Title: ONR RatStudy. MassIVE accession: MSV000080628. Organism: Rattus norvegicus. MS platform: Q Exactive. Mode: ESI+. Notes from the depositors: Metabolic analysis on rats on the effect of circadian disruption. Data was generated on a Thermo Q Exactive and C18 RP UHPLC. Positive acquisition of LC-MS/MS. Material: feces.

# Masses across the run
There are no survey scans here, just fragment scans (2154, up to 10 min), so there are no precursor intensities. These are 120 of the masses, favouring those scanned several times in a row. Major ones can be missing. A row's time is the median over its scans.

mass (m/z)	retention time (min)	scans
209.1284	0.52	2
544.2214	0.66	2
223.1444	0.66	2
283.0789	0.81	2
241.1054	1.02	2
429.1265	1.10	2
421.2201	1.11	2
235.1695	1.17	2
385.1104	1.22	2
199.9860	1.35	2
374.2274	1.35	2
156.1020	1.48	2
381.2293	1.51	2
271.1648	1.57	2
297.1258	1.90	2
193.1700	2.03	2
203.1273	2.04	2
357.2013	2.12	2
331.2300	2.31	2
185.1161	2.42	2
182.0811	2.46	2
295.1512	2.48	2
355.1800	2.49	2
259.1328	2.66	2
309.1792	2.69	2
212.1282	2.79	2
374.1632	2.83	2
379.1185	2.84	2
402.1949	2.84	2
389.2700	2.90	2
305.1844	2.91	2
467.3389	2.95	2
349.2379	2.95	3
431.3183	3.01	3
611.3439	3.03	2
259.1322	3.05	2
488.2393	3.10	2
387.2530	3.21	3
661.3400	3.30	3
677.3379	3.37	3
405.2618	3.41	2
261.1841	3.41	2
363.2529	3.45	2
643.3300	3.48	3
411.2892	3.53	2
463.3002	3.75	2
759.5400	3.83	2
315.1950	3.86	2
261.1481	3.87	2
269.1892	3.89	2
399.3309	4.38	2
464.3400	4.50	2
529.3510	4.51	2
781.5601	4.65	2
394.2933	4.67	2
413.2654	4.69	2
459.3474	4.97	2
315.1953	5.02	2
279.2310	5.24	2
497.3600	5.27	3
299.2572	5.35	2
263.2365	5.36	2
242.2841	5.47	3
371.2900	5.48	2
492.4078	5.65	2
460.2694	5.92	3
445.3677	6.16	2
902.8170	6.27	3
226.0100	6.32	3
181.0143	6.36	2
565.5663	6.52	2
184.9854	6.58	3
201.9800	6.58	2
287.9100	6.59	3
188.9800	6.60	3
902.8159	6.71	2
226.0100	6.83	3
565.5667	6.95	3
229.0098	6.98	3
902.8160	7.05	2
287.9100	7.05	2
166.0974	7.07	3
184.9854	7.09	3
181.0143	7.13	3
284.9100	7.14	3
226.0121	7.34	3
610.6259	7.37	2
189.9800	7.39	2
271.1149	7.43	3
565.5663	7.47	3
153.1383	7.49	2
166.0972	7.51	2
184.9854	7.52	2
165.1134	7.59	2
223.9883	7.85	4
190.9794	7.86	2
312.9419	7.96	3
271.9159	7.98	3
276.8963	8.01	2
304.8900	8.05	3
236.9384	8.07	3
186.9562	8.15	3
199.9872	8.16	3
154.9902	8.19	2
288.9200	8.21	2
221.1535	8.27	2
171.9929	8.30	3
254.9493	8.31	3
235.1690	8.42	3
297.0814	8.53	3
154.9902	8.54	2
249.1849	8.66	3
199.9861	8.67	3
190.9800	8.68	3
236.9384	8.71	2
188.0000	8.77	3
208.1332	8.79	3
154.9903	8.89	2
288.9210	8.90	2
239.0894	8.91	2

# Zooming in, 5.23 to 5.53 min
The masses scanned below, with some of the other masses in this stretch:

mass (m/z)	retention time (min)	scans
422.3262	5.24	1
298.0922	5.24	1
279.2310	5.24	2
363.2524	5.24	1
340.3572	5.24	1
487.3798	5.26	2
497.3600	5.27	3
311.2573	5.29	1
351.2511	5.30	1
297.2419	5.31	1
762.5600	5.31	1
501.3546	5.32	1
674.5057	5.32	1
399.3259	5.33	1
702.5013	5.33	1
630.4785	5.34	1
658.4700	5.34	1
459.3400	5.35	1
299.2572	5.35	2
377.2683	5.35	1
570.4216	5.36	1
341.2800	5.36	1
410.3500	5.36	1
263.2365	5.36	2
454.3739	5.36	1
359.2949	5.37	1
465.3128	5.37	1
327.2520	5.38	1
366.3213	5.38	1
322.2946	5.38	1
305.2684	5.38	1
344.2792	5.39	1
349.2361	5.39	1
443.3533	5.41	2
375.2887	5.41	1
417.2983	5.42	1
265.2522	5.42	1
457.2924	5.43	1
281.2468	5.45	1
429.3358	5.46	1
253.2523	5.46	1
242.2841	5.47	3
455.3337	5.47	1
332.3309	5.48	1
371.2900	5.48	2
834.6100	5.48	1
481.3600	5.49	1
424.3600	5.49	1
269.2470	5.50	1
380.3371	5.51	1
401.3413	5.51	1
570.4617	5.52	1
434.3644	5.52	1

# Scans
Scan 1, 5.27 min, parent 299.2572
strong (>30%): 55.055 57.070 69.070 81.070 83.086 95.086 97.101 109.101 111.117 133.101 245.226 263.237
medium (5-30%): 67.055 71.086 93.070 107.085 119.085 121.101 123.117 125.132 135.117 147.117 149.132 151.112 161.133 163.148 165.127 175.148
Ion formula C18H35O3+; adduct and structure open.
Peak formulas, by exact mass:
- 55.055: C4H7+
- 57.070: C4H9+
- 67.055: C5H7+
- 69.070: C5H9+
- 71.086: C5H11+
- 81.070: C6H9+
- 83.086: C6H11+
- 93.070: C7H9+
- 95.086: C7H11+
- 97.101: C7H13+
- 107.085: C8H11+
- 109.101: C8H13+
- 111.117: C8H15+
- 119.085: C9H11+
- 123.117: C9H15+
- 125.132: C9H17+
- 135.117: C10H15+
- 147.117: C11H15+
- 149.132: C11H17+
- 151.112: C10H15O+
- 161.133: C12H17+
- 163.148: C12H19+
- 245.226: C18H29+ (loss of 3 H2O)
- 263.237: C18H31O+ (loss of 2 H2O)

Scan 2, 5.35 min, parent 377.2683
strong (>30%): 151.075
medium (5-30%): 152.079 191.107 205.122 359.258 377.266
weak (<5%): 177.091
Ion formula C23H37O4+; adduct and structure open.
Peak formulas, by exact mass:
- 151.075: C9H11O2+
- 177.091: C11H13O2+
- 191.107: C12H15O2+
- 205.122: C13H17O2+
- 359.258: C23H35O3+ (loss of H2O)
- 377.266: C23H37O4+ (precursor)

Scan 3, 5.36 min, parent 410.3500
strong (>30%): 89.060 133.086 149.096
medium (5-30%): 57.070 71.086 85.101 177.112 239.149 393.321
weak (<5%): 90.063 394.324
Likely formula C21H44O6 ([M+NH4]+, ion C21H48NO6+).
Peak formulas, by exact mass:
- 57.070: C4H9+
- 71.086: C5H11+
- 85.101: C6H13+
- 149.096: C10H13O+
- 239.149: C10H23O6+
- 393.321: C21H45O6+ (loss of NH3)
Possible structures for C21H44O6 [M+NH4]+ (probability):
- 2-[2-[2-[2-(2-undecoxyethoxy)ethoxy]ethoxy]ethoxy]ethanol, CCCCCCCCCCCOCCOCCOCCOCCOCCO, p=48%
- CCCCCCC(C)CCCOCCOCCOCCOCCOCCO, p=3%
- something else, p=49%

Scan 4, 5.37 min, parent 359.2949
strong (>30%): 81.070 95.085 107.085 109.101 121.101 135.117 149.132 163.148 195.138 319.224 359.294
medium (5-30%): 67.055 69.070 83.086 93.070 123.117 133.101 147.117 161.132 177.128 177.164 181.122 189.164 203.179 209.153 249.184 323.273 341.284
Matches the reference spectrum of Lithocholic acid. Formula C24H40O3, ion [M+H-H2O]+, structure CC(CCC(=O)O)C1CCC2C3CCC4CC(O)CCC4(C)C3CCC12C.
Peak formulas, by exact mass:
- 67.055: C5H7+
- 81.070: C6H9+
- 83.086: C6H11+
- 93.070: C7H9+
- 95.085: C7H11+
- 107.085: C8H11+
- 109.101: C8H13+
- 123.117: C9H15+
- 135.117: C10H15+
- 147.117: C11H15+
- 149.132: C11H17+
- 161.132: C12H17+
- 163.148: C12H19+
- 177.128: C12H17O+
- 177.164: C13H21+
- 181.122: C11H17O2+
- 189.164: C14H21+
- 195.138: C12H19O2+
- 203.179: C15H23+
- 209.153: C13H21O2+
- 249.184: C16H25O2+
- 323.273: C24H35+ (loss of 2 H2O)
- 341.284: C24H37O+ (loss of H2O)
- 359.294: C24H39O2+ (precursor)

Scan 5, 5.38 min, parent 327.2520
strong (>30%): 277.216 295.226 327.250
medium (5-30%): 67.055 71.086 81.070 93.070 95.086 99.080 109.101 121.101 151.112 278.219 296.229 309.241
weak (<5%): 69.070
Likely formula C19H34O4 ([M+H]+, ion C19H35O4+). Class: Fatty Acyls.
Peak formulas, by exact mass:
- 67.055: C5H7+
- 69.070: C5H9+
- 71.086: C5H11+
- 81.070: C6H9+
- 93.070: C7H9+
- 95.086: C7H11+
- 99.080: C6H11O+
- 109.101: C8H13+
- 151.112: C10H15O+
- 277.216: C18H29O2+
- 295.226: C18H31O3+ (loss of CH4O)
- 309.241: C19H33O3+ (loss of H2O)
- 327.250: C19H35O4+ (precursor)
Possible structures for C19H34O4 [M+H]+ (probability):
- methyl 9,12-dioxooctadecanoate, CCCCCCC(=O)CCC(=O)CCCCCCCC(=O)OC, p=22%
- methyl 8,11-dioxooctadecanoate, CCCCCCCC(=O)CCC(=O)CCCCCCC(=O)OC, p=3%
- something else, p=75%

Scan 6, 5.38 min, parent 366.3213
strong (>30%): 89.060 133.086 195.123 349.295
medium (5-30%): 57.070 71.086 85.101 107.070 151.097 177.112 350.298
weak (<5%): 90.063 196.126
Likely formula C19H40O5 ([M+NH4]+, ion C19H44NO5+).
Peak formulas, by exact mass:
- 57.070: C4H9+
- 71.086: C5H11+
- 85.101: C6H13+
- 107.070: C4H11O3+
- 151.097: C6H15O4+
- 195.123: C8H19O5+
- 349.295: C19H41O5+ (loss of NH3)
Possible structures for C19H40O5 [M+NH4]+ (probability):
- 2-[2-[2-(2-undecoxyethoxy)ethoxy]ethoxy]ethanol, CCCCCCCCCCCOCCOCCOCCOCCO, p=50%
- 2-[2-[2-[2-(9-methyldecoxy)ethoxy]ethoxy]ethoxy]ethanol, CC(C)CCCCCCCCOCCOCCOCCOCCO, p=4%
- something else, p=46%

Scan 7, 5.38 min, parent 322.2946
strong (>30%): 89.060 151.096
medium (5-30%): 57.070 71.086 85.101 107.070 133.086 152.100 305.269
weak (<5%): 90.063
[M+NH4]+ of C17H36O4; probably 2-[2-(2-undecoxyethoxy)ethoxy]ethanol, CCCCCCCCCCCOCCOCCOCCO or a near isomer. Class: Organooxygen compounds.
Peak formulas, by exact mass:
- 57.070: C4H9+
- 71.086: C5H11+
- 85.101: C6H13+
- 107.070: C4H11O3+
- 151.096: C6H15O4+
- 305.269: C17H37O4+ (loss of NH3)

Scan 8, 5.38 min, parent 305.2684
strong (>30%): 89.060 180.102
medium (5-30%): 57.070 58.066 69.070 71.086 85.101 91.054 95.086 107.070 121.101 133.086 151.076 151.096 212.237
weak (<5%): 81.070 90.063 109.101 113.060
Appears at about the same time as scan 7, and the two masses fit one molecule, C17H36O4, as [M+NH4]+ there and [M+H]+ here. Tentatively 2-[2-(2-undecoxyethoxy)ethoxy]ethanol, CCCCCCCCCCCOCCOCCOCCO or a related isomer (C17H36O4, [M+H]+). Class: Organooxygen compounds.
Peak formulas, by exact mass:
- 57.070: C4H9+
- 69.070: C5H9+
- 71.086: C5H11+
- 81.070: C6H9+
- 85.101: C6H13+
- 91.054: C7H7+
- 95.086: C7H11+
- 107.070: C4H11O3+
- 109.101: C8H13+
- 113.060: C6H9O2+
- 151.096: C6H15O4+

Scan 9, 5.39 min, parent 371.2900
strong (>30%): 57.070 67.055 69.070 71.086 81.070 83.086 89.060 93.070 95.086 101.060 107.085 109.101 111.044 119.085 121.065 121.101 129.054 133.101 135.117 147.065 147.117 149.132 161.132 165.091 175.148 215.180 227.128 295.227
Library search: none. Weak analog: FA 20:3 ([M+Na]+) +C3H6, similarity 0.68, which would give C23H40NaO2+. Tentative formulas, best first: C20H39N2O4+ 0.65. If right, neutral C20H38N2O4, [M+H]+. If C20H39N2O4+: assigned product ions: 295.227 C18H31O3+, 227.128 C12H19O4+, 175.148 C13H19+, 165.091 C10H13O2+, 161.132 C12H17+, 149.132 C11H17+, 147.117 C11H15+, 147.065 C6H11O4+, 135.117 C10H15+, 129.054 C6H9O3+, 121.065 C8H9O+, 119.085 C9H11+, 111.044 C6H7O2+, 109.101 C8H13+, 107.085 C8H11+, 101.060 C5H9O2+, 95.086 C7H11+, 93.070 C7H9+, 83.086 C6H11+, 81.070 C6H9+, 71.086 C5H11+, 69.070 C5H9+, 67.055 C5H7+, 57.070 C4H9+.

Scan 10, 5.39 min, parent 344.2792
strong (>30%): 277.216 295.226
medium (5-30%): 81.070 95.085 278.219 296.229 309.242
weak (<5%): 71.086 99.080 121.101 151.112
Elutes with scan 5, and together they fit one molecule, C19H34O4, as [M+H]+ there and [M+NH4]+ here. The ion is then C19H38NO4+.
Peak formulas, by exact mass:
- 71.086: C5H11+
- 81.070: C6H9+
- 95.085: C7H11+
- 99.080: C6H11O+
- 151.112: C10H15O+
- 277.216: C18H29O2+
- 295.226: C18H31O3+
- 309.242: C19H33O3+ (loss of H2O + NH3)

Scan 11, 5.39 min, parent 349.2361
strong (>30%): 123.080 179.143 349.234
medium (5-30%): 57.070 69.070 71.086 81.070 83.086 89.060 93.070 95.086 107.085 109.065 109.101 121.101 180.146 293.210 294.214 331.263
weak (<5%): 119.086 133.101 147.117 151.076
Appears at about the same time as scan 5, and the two masses fit one molecule, C19H34O4, as [M+H]+ there and [M+Na]+ here. The ion is then C19H34NaO4+.
Peak formulas, by exact mass:
- 57.070: C4H9+
- 69.070: C5H9+
- 71.086: C5H11+
- 81.070: C6H9+
- 83.086: C6H11+
- 93.070: C7H9+
- 95.086: C7H11+
- 107.085: C8H11+
- 109.065: C7H9O+
- 109.101: C8H13+
- 119.086: C9H11+
- 123.080: C8H11O+
- 147.117: C11H15+
- 151.076: C9H11O2+
- 179.143: C12H19O+
- 349.234: C19H34NaO4+ (precursor)

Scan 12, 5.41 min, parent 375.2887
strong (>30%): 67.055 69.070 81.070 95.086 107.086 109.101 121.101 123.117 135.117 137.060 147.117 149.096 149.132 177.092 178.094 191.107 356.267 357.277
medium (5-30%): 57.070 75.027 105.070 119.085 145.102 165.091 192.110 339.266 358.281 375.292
Ion formula C24H39O3+; adduct and structure open.
Peak formulas, by exact mass:
- 57.070: C4H9+
- 67.055: C5H7+
- 69.070: C5H9+
- 81.070: C6H9+
- 95.086: C7H11+
- 105.070: C8H9+
- 107.086: C8H11+
- 109.101: C8H13+
- 119.085: C9H11+
- 123.117: C9H15+
- 135.117: C10H15+
- 137.060: C8H9O2+
- 145.102: C11H13+
- 147.117: C11H15+
- 149.096: C10H13O+
- 149.132: C11H17+
- 165.091: C10H13O2+
- 177.092: C11H13O2+
- 191.107: C12H15O2+
- 339.266: C24H35O+ (loss of 2 H2O)
- 357.277: C24H37O2+ (loss of H2O)
- 375.292: C24H39O3+ (precursor)

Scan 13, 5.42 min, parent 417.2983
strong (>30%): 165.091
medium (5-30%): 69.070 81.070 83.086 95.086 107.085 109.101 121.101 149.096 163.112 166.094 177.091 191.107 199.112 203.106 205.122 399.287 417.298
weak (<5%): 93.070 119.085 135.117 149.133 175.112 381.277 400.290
Likely formula C26H40O4 ([M+H]+, ion C26H41O4+).
Peak formulas, by exact mass:
- 69.070: C5H9+
- 81.070: C6H9+
- 83.086: C6H11+
- 93.070: C7H9+
- 95.086: C7H11+
- 107.085: C8H11+
- 109.101: C8H13+
- 119.085: C9H11+
- 135.117: C10H15+
- 149.096: C10H13O+
- 149.133: C11H17+
- 163.112: C11H15O+
- 165.091: C10H13O2+
- 175.112: C12H15O+
- 177.091: C11H13O2+
- 191.107: C12H15O2+
- 199.112: C14H15O+
- 203.106: C13H15O2+
- 205.122: C13H17O2+
- 381.277: C26H37O2+ (loss of 2 H2O)
- 417.298: C26H41O4+ (precursor)
Possible structures for C26H40O4 [M+H]+ (probability):
- CC(=CCCCCC(C)C(=O)O)CCCC1(C)CCc2c(C)c(O)c(C)c(C)c2O1, p=8%
- CC(=CCCC(C)CCCC1(C)CCc2c(C)c(O)c(C)c(C)c2O1)CCC(=O)O (in silico), p=5%
- something else, p=87%

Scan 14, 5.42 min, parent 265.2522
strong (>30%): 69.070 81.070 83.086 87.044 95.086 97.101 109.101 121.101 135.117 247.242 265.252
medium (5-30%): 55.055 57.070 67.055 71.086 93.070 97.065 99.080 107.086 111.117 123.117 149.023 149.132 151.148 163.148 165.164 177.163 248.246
Ion formula C18H33O+; adduct and structure open. Class: Fatty Acyls.
Peak formulas, by exact mass:
- 55.055: C4H7+
- 57.070: C4H9+
- 67.055: C5H7+
- 69.070: C5H9+
- 71.086: C5H11+
- 81.070: C6H9+
- 83.086: C6H11+
- 93.070: C7H9+
- 95.086: C7H11+
- 97.065: C6H9O+
- 97.101: C7H13+
- 99.080: C6H11O+
- 107.086: C8H11+
- 109.101: C8H13+
- 111.117: C8H15+
- 123.117: C9H15+
- 135.117: C10H15+
- 149.132: C11H17+
- 151.148: C11H19+
- 163.148: C12H19+
- 165.164: C12H21+
- 177.163: C13H21+ (loss of C5H12O)
- 247.242: C18H31+ (loss of H2O)
- 265.252: C18H33O+ (precursor)

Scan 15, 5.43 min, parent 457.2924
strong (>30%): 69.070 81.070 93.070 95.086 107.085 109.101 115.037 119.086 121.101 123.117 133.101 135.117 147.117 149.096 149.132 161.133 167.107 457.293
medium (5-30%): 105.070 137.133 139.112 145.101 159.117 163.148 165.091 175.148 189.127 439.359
Best ion formula, uncertain: C28H41O5+. A better scan would help confirm this.
Peak formulas, by exact mass:
- 69.070: C5H9+
- 81.070: C6H9+
- 93.070: C7H9+
- 95.086: C7H11+
- 105.070: C8H9+
- 107.085: C8H11+
- 109.101: C8H13+
- 119.086: C9H11+
- 123.117: C9H15+
- 135.117: C10H15+
- 137.133: C10H17+
- 139.112: C9H15O+
- 145.101: C11H13+
- 147.117: C11H15+
- 149.096: C10H13O+
- 149.132: C11H17+
- 159.117: C12H15+
- 161.133: C12H17+
- 163.148: C12H19+
- 165.091: C10H13O2+
- 167.107: C10H15O2+
- 175.148: C13H19+
- 189.127: C13H17O+
- 457.293: C28H41O5+ (precursor)

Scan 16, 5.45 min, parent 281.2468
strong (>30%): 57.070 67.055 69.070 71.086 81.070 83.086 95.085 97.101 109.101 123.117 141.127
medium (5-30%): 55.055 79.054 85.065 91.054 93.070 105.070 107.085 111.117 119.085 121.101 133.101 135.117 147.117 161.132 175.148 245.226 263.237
Ion formula C18H33O2+; adduct and structure open.
Peak formulas, by exact mass:
- 55.055: C4H7+
- 57.070: C4H9+
- 67.055: C5H7+
- 69.070: C5H9+
- 71.086: C5H11+
- 79.054: C6H7+
- 81.070: C6H9+
- 83.086: C6H11+
- 85.065: C5H9O+
- 91.054: C7H7+
- 93.070: C7H9+
- 95.085: C7H11+
- 97.101: C7H13+
- 105.070: C8H9+
- 107.085: C8H11+
- 109.101: C8H13+
- 111.117: C8H15+
- 119.085: C9H11+
- 123.117: C9H15+
- 135.117: C10H15+
- 141.127: C9H17O+
- 147.117: C11H15+
- 245.226: C18H29+ (loss of 2 H2O)
- 263.237: C18H31O+ (loss of H2O)

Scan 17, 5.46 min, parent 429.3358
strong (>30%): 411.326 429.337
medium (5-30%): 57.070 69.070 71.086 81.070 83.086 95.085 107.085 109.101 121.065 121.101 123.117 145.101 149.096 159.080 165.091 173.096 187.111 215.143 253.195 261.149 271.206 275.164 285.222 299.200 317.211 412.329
Ion formula C28H45O3+; adduct and structure open.
Peak formulas, by exact mass:
- 57.070: C4H9+
- 69.070: C5H9+
- 71.086: C5H11+
- 81.070: C6H9+
- 83.086: C6H11+
- 95.085: C7H11+
- 107.085: C8H11+
- 109.101: C8H13+
- 121.065: C8H9O+
- 123.117: C9H15+
- 145.101: C11H13+
- 149.096: C10H13O+
- 159.080: C11H11O+
- 165.091: C10H13O2+
- 173.096: C12H13O+
- 187.111: C13H15O+
- 215.143: C15H19O+
- 253.195: C19H25+
- 261.149: C16H21O3+
- 271.206: C19H27O+
- 275.164: C17H23O3+
- 285.222: C20H29O+
- 299.200: C20H27O2+
- 317.211: C20H29O3+
- 411.326: C28H43O2+ (loss of H2O)
- 429.337: C28H45O3+ (precursor)

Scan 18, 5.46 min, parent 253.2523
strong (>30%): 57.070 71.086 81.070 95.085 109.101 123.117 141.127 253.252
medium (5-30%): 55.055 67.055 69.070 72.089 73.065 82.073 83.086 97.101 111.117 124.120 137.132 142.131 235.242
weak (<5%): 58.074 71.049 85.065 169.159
Ion formula C17H33O+; adduct and structure open.
Peak formulas, by exact mass:
- 55.055: C4H7+
- 57.070: C4H9+
- 67.055: C5H7+
- 69.070: C5H9+
- 71.049: C4H7O+
- 71.086: C5H11+
- 73.065: C4H9O+
- 81.070: C6H9+
- 83.086: C6H11+
- 85.065: C5H9O+
- 95.085: C7H11+
- 97.101: C7H13+
- 109.101: C8H13+
- 111.117: C8H15+
- 123.117: C9H15+
- 137.132: C10H17+
- 141.127: C9H17O+
- 169.159: C11H21O+ (loss of C6H12)
- 235.242: C17H31+ (loss of H2O)
- 253.252: C17H33O+ (precursor)

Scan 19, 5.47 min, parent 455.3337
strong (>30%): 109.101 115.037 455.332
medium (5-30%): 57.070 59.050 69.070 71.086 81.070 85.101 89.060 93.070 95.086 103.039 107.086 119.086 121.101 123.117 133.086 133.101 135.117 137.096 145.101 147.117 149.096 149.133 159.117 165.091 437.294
Likely formula C24H48O6 ([M+Na]+, ion C24H48NaO6+). A better scan would help confirm this.
Peak formulas, by exact mass:
- 57.070: C4H9+
- 59.050: C3H7O+
- 69.070: C5H9+
- 71.086: C5H11+
- 81.070: C6H9+
- 85.101: C6H13+
- 93.070: C7H9+
- 95.086: C7H11+
- 103.039: C4H7O3+
- 107.086: C8H11+
- 109.101: C8H13+
- 115.037: C3H8NaO3+
- 119.086: C9H11+
- 123.117: C9H15+
- 135.117: C10H15+
- 137.096: C9H13O+
- 145.101: C11H13+
- 147.117: C11H15+
- 149.096: C10H13O+
- 149.133: C11H17+
- 159.117: C12H15+
- 165.091: C10H13O2+
- 455.332: C24H48NaO6+ (precursor)

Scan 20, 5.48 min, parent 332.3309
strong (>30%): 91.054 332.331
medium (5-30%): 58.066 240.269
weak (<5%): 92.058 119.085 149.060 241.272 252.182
Tentatively Benzyl-dimethyl-tetradecylammonium, CCCCCCCCCCCCCC[N+](C)(C)Cc1ccccc1 or a related isomer (C23H42N, [M]+). Class: Benzene and substituted derivatives.
Peak formulas, by exact mass:
- 58.066: C3H8N+
- 91.054: C7H7+
- 119.085: C9H11+
- 240.269: C16H34N+ (loss of C7H8)
- 332.331: C23H42N+ (precursor)

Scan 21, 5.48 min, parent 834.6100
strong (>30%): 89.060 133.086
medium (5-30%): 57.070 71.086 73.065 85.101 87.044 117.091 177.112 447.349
Likely formula C41H84O15 ([M+NH4]+, ion C41H88NO15+). Class: Organooxygen compounds.
Peak formulas, by exact mass:
- 57.070: C4H9+
- 71.086: C5H11+
- 73.065: C4H9O+
- 85.101: C6H13+
- 87.044: C4H7O2+
- 89.060: C4H9O2+
- 117.091: C6H13O2+
- 177.112: C8H17O4+
Possible structures for C41H84O15 [M+NH4]+ (probability):
- CCCCCCCCCCCCCOCCOCCOCCOCCOCCOCCOCCOCCOCCOCCOCCOCCOCCOCCO, p=28%
- CC(C)CCCCCCCCCCOCCOCCOCCOCCOCCOCCOCCOCCOCCOCCOCCOCCOCCOCCO, p=6%
- something else, p=66%

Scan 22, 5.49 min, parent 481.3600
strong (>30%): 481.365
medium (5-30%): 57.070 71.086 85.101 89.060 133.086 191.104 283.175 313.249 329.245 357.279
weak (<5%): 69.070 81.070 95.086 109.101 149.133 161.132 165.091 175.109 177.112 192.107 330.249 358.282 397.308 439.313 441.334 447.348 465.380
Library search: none. Formula: undetermined. Small ions: 161.132 C12H17+, 149.133 C11H17+, 109.101 C8H13+, 95.086 C7H11+, 89.060 C4H9O2+, 85.101 C6H13+, 81.070 C6H9+, 71.086 C5H11+, 69.070 C5H9+, 57.070 C4H9+. Often a marker: 89.060 (polyethylene glycol unit); isomers are possible.

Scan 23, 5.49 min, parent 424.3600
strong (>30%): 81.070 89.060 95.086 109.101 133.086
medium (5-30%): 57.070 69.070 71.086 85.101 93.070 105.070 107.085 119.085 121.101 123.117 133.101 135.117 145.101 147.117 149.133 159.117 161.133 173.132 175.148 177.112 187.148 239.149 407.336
Tentatively Laureth-5, CCCCCCCCCCCCOCCOCCOCCOCCOCCO or a related isomer (C22H46O6, [M+NH4]+). Class: Organooxygen compounds. A better scan would help confirm this.
Peak formulas, by exact mass:
- 57.070: C4H9+
- 69.070: C5H9+
- 71.086: C5H11+
- 81.070: C6H9+
- 85.101: C6H13+
- 93.070: C7H9+
- 95.086: C7H11+
- 105.070: C8H9+
- 107.085: C8H11+
- 109.101: C8H13+
- 119.085: C9H11+
- 123.117: C9H15+
- 135.117: C10H15+
- 145.101: C11H13+
- 147.117: C11H15+
- 149.133: C11H17+
- 159.117: C12H15+
- 161.133: C12H17+
- 173.132: C13H17+
- 175.148: C13H19+
- 187.148: C14H19+
- 239.149: C10H23O6+
- 407.336: C22H47O6+ (loss of NH3)
Possible structures for C22H46O6 [M+NH4]+ (probability):
- Laureth-5, CCCCCCCCCCCCOCCOCCOCCOCCOCCO, p=40%
- CCCCCCCCCCC(C)OCCOCCOCCOCCOCCO, p=13%
- CCCCCCCCCC(CC)OCCOCCOCCOCCOCCO, p=7%
- CCCCCCCC(CCCC)OCCOCCOCCOCCOCCO, p=3%
- something else, p=37%

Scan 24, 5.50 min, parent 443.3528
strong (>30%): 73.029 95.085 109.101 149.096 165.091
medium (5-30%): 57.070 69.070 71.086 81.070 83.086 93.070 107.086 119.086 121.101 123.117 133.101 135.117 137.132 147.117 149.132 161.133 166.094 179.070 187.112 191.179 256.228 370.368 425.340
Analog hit: 11-oxo-alpha-amyrin | CC1CCC2(C)CCC3(C)C(=CC(=O)C4C5(C)CCC(O)C(C)(C)C5CCC43C)C2C1C | [M+H]+ | delta +1.9793 | +O -CH2. 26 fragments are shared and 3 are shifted. Likely C29H46O3, observed as [M+H]+. The scaffold is a hypothesis.
Peak formulas, by exact mass:
- 57.070: C4H9+
- 69.070: C5H9+
- 81.070: C6H9+
- 83.086: C6H11+
- 93.070: C7H9+
- 95.085: C7H11+
- 107.086: C8H11+
- 109.101: C8H13+
- 119.086: C9H11+
- 123.117: C9H15+
- 135.117: C10H15+
- 137.132: C10H17+
- 147.117: C11H15+
- 149.096: C10H13O+
- 149.132: C11H17+
- 161.133: C12H17+
- 165.091: C10H13O2+
- 191.179: C14H23+

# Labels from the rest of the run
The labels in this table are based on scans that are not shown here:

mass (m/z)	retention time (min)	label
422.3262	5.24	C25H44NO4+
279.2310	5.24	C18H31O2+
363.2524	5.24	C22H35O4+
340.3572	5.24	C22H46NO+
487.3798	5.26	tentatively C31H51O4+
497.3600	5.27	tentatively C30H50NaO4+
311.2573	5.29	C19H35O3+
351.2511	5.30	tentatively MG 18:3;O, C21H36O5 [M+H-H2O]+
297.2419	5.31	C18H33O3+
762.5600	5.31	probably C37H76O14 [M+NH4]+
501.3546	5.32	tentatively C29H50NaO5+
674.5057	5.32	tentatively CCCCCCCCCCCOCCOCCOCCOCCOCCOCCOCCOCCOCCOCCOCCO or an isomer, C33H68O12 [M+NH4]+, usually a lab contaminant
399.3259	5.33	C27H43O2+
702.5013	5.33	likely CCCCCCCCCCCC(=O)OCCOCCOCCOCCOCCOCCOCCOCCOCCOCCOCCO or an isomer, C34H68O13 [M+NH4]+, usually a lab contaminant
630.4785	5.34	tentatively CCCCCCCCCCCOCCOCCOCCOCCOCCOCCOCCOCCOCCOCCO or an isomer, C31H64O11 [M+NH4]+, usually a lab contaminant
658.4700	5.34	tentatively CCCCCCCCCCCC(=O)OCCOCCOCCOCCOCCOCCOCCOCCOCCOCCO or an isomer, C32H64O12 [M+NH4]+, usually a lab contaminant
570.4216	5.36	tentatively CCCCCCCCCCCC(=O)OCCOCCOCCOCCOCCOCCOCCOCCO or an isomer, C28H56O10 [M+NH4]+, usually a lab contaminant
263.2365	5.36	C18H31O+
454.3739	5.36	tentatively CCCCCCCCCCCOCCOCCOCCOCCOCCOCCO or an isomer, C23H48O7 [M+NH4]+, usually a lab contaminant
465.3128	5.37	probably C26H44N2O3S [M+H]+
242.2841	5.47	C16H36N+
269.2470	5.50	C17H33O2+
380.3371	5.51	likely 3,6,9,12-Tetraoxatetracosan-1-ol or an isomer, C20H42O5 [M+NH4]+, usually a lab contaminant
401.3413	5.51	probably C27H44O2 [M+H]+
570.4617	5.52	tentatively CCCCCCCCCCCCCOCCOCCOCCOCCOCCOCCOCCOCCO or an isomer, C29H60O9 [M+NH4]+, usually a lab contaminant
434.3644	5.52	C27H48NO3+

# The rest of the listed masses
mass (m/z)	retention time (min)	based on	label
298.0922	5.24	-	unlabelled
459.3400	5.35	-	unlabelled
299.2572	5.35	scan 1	C18H35O3+
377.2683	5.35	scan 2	C23H37O4+
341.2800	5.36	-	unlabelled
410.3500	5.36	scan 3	probably C21H44O6 [M+NH4]+, in a PEG-type series, so probably a contaminant
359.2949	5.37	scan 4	putatively Lithocholic acid, C24H40O3 [M+H-H2O]+
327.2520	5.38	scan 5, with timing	probably C19H34O4 [M+H]+, though it may just be [M+Na]+ of the molecule that gives 322.2946 (likely 2-[2-(2-undecoxyethoxy)ethoxy]ethanol or an isomer), usually a lab contaminant
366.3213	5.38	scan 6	probably C19H40O5 [M+NH4]+, in a PEG-type series, so probably a contaminant
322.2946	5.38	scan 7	likely 2-[2-(2-undecoxyethoxy)ethoxy]ethanol or an isomer, C17H36O4 [M+NH4]+, usually a lab contaminant
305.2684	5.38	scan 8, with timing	probably [M+H]+ of the molecule that gives 322.2946 (likely 2-[2-(2-undecoxyethoxy)ethoxy]ethanol or an isomer), usually a lab contaminant
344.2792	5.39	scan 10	probably C19H34O4 [M+NH4]+
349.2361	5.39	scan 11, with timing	probably [M+Na]+ of the molecule that gives 344.2792 (C19H34O4)
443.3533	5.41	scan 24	probably C29H46O3 [M+H]+
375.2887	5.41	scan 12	C24H39O3+
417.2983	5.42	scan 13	probably C26H40O4 [M+H]+
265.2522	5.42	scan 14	C18H33O+
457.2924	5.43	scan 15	tentatively C28H41O5+
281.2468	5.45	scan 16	C18H33O2+
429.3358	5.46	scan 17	C28H45O3+
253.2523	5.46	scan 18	C17H33O+
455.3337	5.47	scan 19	probably C24H48O6 [M+Na]+
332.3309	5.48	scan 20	tentatively Benzyl-dimethyl-tetradecylammonium or an isomer, C23H42N [M]+, usually a lab contaminant
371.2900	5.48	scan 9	unlabelled
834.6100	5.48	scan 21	probably C41H84O15 [M+NH4]+
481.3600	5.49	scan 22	unlabelled
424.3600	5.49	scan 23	tentatively Laureth-5 or an isomer, C22H46O6 [M+NH4]+, usually a lab contaminant

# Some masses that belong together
- At 5.38 min, 2 masses probably come from one molecule, likely 2-[2-(2-undecoxyethoxy)ethoxy]ethanol or an isomer (C17H36O4), usually a lab contaminant: 322.2946 [M+NH4]+ and 305.2684 [M+H]+.
- At 5.39 min, 2 masses probably come from one molecule, C19H34O4: 344.2792 [M+NH4]+ and 349.2361 [M+Na]+.